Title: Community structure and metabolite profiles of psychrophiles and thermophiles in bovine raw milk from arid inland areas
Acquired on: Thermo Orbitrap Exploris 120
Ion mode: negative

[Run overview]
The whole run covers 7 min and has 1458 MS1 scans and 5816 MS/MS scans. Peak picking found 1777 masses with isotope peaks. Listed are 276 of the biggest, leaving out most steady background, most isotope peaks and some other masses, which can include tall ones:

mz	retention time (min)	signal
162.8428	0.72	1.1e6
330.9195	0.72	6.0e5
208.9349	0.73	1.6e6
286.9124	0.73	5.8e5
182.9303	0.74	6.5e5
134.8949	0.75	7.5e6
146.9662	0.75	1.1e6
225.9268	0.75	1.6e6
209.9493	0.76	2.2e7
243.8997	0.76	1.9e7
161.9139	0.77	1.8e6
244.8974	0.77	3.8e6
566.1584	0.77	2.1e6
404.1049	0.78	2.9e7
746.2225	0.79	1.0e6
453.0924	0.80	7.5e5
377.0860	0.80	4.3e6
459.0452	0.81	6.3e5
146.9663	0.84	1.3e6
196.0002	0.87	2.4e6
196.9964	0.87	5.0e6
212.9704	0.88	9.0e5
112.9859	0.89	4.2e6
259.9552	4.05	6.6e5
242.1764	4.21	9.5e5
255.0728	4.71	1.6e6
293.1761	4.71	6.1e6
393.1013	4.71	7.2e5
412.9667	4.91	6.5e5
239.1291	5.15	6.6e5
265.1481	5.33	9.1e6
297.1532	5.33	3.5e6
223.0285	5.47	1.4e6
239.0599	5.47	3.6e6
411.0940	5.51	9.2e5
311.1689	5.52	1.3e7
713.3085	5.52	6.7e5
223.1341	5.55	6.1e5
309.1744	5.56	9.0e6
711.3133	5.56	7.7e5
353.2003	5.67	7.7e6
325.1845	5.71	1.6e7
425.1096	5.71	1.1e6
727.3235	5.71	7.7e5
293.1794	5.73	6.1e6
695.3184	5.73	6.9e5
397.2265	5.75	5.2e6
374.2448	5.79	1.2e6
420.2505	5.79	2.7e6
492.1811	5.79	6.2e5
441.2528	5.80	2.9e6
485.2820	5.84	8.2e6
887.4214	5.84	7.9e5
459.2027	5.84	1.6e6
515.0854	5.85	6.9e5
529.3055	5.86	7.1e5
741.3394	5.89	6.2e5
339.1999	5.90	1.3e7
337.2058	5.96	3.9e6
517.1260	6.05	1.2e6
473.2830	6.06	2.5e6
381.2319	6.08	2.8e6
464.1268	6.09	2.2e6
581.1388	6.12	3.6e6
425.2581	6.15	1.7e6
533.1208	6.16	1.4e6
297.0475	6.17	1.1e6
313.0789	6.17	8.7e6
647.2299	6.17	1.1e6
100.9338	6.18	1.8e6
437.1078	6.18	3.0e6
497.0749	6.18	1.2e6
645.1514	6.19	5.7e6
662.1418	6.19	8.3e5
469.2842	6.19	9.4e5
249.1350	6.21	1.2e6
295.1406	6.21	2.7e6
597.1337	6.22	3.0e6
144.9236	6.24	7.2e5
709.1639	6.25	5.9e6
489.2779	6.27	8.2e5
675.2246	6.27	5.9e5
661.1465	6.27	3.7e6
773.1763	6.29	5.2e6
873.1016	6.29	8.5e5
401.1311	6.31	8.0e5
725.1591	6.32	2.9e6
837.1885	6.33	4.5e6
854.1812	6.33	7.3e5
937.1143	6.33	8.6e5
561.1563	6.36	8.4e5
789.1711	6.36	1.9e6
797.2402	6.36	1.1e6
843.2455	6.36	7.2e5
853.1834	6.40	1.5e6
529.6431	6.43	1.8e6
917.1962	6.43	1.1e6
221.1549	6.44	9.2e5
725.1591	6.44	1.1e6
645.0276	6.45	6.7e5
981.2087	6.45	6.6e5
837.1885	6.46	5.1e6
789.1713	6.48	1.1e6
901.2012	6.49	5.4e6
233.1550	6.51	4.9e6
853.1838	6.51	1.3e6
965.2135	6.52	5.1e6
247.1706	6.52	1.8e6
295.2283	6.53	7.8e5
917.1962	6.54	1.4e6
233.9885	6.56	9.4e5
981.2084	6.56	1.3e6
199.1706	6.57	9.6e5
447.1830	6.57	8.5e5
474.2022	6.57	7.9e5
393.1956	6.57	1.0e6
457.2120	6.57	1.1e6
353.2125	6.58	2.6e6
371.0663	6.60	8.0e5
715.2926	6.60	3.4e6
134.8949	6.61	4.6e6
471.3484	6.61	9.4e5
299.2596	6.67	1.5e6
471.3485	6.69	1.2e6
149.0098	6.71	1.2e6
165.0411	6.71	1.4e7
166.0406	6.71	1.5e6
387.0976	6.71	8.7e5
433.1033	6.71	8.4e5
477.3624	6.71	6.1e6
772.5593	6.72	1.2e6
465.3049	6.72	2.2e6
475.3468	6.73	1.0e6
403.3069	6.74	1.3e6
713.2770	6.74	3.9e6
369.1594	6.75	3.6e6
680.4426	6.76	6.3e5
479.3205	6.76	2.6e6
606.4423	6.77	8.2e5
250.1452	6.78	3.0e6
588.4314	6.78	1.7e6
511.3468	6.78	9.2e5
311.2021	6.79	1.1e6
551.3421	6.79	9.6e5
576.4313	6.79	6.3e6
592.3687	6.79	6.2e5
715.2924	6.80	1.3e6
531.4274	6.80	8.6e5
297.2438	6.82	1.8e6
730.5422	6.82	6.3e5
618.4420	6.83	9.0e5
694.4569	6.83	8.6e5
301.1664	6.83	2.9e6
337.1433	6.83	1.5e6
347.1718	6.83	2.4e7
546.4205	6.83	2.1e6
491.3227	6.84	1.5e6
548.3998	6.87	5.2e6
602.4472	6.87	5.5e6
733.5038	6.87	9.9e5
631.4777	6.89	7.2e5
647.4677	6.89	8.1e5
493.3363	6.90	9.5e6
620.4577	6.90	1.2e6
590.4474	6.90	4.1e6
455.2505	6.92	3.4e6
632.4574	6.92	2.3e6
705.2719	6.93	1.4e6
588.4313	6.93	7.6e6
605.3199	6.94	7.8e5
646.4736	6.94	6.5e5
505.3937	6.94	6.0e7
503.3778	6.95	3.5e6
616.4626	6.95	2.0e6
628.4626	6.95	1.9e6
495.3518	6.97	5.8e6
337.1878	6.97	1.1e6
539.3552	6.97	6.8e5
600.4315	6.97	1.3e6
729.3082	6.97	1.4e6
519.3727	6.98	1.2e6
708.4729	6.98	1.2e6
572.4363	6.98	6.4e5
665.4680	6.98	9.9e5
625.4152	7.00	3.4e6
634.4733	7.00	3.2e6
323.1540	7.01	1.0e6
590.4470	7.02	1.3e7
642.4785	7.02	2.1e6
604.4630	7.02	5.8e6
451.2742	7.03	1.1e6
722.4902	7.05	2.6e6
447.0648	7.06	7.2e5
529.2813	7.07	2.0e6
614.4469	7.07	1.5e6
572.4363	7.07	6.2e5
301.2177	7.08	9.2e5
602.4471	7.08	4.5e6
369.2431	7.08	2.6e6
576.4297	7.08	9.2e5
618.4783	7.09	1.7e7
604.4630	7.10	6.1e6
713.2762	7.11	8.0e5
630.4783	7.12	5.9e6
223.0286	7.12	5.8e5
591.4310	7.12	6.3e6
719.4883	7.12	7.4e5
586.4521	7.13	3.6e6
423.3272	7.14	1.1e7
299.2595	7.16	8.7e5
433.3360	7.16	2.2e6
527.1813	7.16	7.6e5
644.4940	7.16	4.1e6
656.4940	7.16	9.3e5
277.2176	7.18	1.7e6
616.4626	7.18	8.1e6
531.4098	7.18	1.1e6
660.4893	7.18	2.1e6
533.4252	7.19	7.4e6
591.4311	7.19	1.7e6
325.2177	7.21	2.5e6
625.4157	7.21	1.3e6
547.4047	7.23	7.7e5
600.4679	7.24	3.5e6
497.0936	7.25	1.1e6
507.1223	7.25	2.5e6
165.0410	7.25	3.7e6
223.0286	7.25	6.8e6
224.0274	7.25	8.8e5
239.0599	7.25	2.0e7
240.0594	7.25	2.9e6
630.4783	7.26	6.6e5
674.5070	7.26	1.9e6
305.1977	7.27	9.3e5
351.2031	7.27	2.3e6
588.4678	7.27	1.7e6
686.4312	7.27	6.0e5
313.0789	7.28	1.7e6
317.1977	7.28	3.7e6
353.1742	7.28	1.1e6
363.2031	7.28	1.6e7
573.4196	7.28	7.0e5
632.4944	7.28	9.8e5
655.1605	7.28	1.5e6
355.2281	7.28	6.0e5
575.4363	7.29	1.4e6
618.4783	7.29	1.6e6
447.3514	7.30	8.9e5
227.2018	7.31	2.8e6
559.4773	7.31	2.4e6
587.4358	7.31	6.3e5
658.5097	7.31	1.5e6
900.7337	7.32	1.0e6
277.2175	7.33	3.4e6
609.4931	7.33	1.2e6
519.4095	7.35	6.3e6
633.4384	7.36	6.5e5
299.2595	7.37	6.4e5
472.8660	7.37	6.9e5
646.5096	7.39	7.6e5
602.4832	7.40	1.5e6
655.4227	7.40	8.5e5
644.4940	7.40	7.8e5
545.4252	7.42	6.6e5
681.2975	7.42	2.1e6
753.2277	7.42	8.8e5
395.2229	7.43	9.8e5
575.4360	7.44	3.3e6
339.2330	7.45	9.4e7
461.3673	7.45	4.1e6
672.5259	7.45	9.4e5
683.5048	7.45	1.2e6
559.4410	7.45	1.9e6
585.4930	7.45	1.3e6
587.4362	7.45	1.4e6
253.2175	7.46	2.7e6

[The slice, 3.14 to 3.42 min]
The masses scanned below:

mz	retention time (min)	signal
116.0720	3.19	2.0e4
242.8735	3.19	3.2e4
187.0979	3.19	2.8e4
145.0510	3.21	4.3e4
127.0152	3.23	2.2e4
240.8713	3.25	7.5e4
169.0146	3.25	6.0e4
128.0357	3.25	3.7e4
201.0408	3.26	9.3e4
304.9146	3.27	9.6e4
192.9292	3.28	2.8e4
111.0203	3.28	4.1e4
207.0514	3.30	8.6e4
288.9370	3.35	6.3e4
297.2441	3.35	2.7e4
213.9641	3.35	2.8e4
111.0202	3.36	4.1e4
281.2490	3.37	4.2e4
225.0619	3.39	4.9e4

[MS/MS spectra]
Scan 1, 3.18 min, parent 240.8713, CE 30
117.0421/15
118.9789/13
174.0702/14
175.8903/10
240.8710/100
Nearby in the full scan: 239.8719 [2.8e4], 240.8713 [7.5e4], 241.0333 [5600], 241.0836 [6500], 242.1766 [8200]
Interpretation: Reads as inorganic or metal-containing ion. A better scan would help confirm this. Estimated probability 0.78.

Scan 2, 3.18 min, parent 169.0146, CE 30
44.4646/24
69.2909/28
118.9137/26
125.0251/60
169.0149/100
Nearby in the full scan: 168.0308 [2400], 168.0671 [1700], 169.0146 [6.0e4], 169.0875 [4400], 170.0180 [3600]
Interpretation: The ion is C7H5O5-. A better scan would help confirm this.

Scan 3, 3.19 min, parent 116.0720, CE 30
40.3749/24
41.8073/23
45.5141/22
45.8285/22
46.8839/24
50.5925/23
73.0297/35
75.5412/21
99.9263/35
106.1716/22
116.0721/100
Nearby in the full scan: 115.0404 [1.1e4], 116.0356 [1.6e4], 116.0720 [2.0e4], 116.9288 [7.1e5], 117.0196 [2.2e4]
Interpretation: The ion is C5H10NO2-. A better scan would help confirm this. Some main peaks are unassigned, so the spectrum may be mixed.

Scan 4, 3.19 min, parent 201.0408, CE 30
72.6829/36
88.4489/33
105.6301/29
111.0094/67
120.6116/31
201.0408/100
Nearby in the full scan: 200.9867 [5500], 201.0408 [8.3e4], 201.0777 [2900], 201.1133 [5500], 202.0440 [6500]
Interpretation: The ion is C8H9O6-. A better scan would help confirm this.

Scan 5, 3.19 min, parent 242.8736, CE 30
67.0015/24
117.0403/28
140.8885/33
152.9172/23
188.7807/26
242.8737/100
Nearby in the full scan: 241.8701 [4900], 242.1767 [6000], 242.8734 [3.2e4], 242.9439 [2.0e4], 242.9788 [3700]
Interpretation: Reads as inorganic or metal-containing ion. Estimated probability 0.65. The spectrum may be mixed.

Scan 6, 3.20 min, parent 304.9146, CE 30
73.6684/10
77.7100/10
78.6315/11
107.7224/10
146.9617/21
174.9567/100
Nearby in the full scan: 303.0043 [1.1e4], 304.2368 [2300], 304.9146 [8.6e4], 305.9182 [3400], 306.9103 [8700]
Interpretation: Reads as inorganic or metal-containing ion. A better scan would help confirm this. Estimated probability 0.78.

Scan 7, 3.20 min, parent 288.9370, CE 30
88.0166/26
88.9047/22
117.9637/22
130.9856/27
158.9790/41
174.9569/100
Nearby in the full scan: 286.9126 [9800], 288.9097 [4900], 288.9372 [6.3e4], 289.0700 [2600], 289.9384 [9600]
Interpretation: Reads as inorganic or metal-containing ion. A better scan would help confirm this. Estimated probability 0.78.

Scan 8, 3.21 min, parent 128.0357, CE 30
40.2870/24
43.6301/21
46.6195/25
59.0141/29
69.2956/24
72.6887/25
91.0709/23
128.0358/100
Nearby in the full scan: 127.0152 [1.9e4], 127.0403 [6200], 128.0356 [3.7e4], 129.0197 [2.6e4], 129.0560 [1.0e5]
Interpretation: The ion is C5H6NO3-. A better scan would help confirm this. Some main peaks are unassigned, so the spectrum may be mixed.

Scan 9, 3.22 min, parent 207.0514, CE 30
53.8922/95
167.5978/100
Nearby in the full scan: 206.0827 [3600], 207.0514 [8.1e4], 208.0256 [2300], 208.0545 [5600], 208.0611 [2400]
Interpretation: The ion is C7H11O7-. A better scan would help confirm this. Some main peaks are unassigned, so the spectrum may be mixed.

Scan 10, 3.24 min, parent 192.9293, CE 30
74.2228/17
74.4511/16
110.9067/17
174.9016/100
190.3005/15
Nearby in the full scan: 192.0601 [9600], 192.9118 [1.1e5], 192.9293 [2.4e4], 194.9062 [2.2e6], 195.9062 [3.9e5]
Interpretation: Reads as inorganic or metal-containing ion. A better scan would help confirm this. Estimated probability 0.78. The spectrum may be mixed.

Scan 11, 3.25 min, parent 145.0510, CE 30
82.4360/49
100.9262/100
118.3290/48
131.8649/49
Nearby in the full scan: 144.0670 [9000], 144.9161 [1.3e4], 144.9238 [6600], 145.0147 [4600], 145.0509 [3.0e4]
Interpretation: The ion is C6H9O4-. A better scan would help confirm this. Some main peaks are unassigned, so the spectrum may be mixed. The spectrum may be mixed.

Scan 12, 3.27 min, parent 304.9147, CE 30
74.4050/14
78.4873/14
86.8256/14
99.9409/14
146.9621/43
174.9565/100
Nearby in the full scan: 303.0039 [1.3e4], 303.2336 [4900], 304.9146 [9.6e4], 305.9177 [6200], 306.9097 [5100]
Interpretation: Reads as inorganic or metal-containing ion. A better scan would help confirm this. Estimated probability 0.78.

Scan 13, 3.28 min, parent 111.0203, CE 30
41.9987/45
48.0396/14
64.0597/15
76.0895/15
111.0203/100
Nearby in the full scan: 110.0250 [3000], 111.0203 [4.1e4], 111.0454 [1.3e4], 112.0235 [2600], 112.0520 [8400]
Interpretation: C4H3N2O2-; most likely C4H4N2O2 as [M-H]-. No structure assigned. Estimated probability 0.83.
Chance of each structure for C4H4N2O2 [M-H]-: 42% Uracil, O=c1cc[nH]c(=O)[nH]1 | 5% 4-methylidenepyrazolidine-3,5-dione, C=C1C(=O)NNC1=O | 53% not listed
Peaks: 41.9987 = CNO- loss of C3H3NO | 111.0203 = C4H3N2O2- precursor

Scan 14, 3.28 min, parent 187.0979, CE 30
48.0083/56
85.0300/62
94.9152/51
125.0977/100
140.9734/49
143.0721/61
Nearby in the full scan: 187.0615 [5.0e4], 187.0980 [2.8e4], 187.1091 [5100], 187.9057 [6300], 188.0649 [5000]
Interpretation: Tentatively Azelaic acid, O=C(O)CCCCCCCC(=O)O (C9H16O4, [M-H]-). Estimated probability 0.52. The spectrum may be mixed.
Chance of each structure for C9H16O4 [M-H]-: 52% Azelaic acid, O=C(O)CCCCCCCC(=O)O | 48% not listed
Peaks: 85.0300 = C4H5O2- loss of C5H10O2 | 125.0977 = C8H13O- loss of CH2O3 | 143.0721 = C7H11O3- loss of C2H4O

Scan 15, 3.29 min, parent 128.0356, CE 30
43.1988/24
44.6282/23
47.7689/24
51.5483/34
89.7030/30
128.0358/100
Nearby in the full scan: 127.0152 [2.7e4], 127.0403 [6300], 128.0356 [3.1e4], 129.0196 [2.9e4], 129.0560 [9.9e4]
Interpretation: The ion is C5H6NO3-. A better scan would help confirm this. Some main peaks are unassigned, so the spectrum may be mixed.

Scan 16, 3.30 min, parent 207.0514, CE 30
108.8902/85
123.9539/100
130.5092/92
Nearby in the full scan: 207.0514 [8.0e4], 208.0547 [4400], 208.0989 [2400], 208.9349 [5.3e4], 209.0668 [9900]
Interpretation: The ion is C7H11O7-. A better scan would help confirm this. Some main peaks are unassigned, so the spectrum may be mixed.

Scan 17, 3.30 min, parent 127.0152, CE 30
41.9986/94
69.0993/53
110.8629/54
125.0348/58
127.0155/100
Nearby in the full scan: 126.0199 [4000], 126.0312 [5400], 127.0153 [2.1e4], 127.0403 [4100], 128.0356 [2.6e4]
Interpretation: The ion is C4H3N2O3-.

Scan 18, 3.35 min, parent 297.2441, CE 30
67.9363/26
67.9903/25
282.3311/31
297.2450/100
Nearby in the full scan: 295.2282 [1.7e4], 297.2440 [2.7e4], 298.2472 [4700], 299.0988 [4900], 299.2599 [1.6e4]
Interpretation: Ion formula probably C18H33O3-.

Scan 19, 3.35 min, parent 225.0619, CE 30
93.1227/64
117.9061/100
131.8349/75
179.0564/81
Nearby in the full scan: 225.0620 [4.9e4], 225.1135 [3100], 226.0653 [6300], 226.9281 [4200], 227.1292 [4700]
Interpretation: The ion is C7H13O8-. Some main peaks are unassigned, so the spectrum may be mixed.

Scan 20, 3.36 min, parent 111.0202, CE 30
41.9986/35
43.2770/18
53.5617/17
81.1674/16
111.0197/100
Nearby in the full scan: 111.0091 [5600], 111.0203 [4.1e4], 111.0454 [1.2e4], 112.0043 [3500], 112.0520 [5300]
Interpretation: The ion is C4H3N2O2-. A better scan would help confirm this.

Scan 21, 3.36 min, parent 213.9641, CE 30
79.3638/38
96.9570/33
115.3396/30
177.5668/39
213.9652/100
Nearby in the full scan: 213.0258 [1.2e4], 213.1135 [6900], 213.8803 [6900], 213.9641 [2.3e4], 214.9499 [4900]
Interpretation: Ion formula probably C7H4NO3S2-. A better scan would help confirm this. Some main peaks are unassigned, so the spectrum may be mixed.

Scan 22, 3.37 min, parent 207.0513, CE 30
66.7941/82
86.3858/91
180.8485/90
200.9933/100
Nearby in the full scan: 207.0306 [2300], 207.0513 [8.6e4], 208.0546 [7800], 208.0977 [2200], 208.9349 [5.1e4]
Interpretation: The ion is C7H11O7-. A better scan would help confirm this. Some main peaks are unassigned, so the spectrum may be mixed.

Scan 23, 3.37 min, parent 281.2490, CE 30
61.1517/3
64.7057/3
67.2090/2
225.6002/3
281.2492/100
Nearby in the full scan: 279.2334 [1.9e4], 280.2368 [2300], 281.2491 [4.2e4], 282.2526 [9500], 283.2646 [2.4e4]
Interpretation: The ion is C18H33O2-. A better scan would help confirm this.

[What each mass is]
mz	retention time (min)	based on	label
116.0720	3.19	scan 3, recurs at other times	probably C5H10NO2- (the spectrum may be mixed) (perhaps background, or a peak's tail)
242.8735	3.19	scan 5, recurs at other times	probably an inorganic or metal-containing ion (perhaps background, or a peak's tail)
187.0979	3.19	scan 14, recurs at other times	tentatively Azelaic acid, C9H16O4 [M-H]- (the spectrum may be mixed) (perhaps background, or a peak's tail)
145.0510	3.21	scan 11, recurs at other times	probably C6H9O4- (the spectrum may be mixed) (perhaps background, or a peak's tail)
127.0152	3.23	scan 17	probably C4H3N2O3-
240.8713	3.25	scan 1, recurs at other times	probably an inorganic or metal-containing ion (perhaps background, or a peak's tail)
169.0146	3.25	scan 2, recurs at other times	probably C7H5O5- (perhaps background, or a peak's tail)
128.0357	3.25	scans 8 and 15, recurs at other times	probably C5H6NO3- (the spectrum may be mixed) (perhaps background, or a peak's tail)
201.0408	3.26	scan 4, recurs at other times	probably C8H9O6- (perhaps background, or a peak's tail)
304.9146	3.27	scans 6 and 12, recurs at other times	probably an inorganic or metal-containing ion (perhaps background, or a peak's tail)
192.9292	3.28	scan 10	probably an inorganic or metal-containing ion
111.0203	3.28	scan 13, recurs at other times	probably C4H4N2O2 [M-H]- (perhaps background, or a peak's tail)
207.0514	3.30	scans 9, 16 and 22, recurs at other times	probably C7H11O7- (the spectrum may be mixed) (perhaps background, or a peak's tail)
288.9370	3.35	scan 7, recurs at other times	probably an inorganic or metal-containing ion (perhaps background, or a peak's tail)
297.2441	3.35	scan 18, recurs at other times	tentatively C18H33O3- (perhaps background, or a peak's tail)
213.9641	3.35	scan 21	tentatively C7H4NO3S2- (the spectrum may be mixed)
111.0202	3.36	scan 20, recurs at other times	probably C4H3N2O2- (perhaps background, or a peak's tail)
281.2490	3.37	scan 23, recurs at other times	probably C18H33O2- (perhaps background, or a peak's tail)
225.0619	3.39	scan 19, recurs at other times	probably C7H13O8- (the spectrum may be mixed) (perhaps background, or a peak's tail)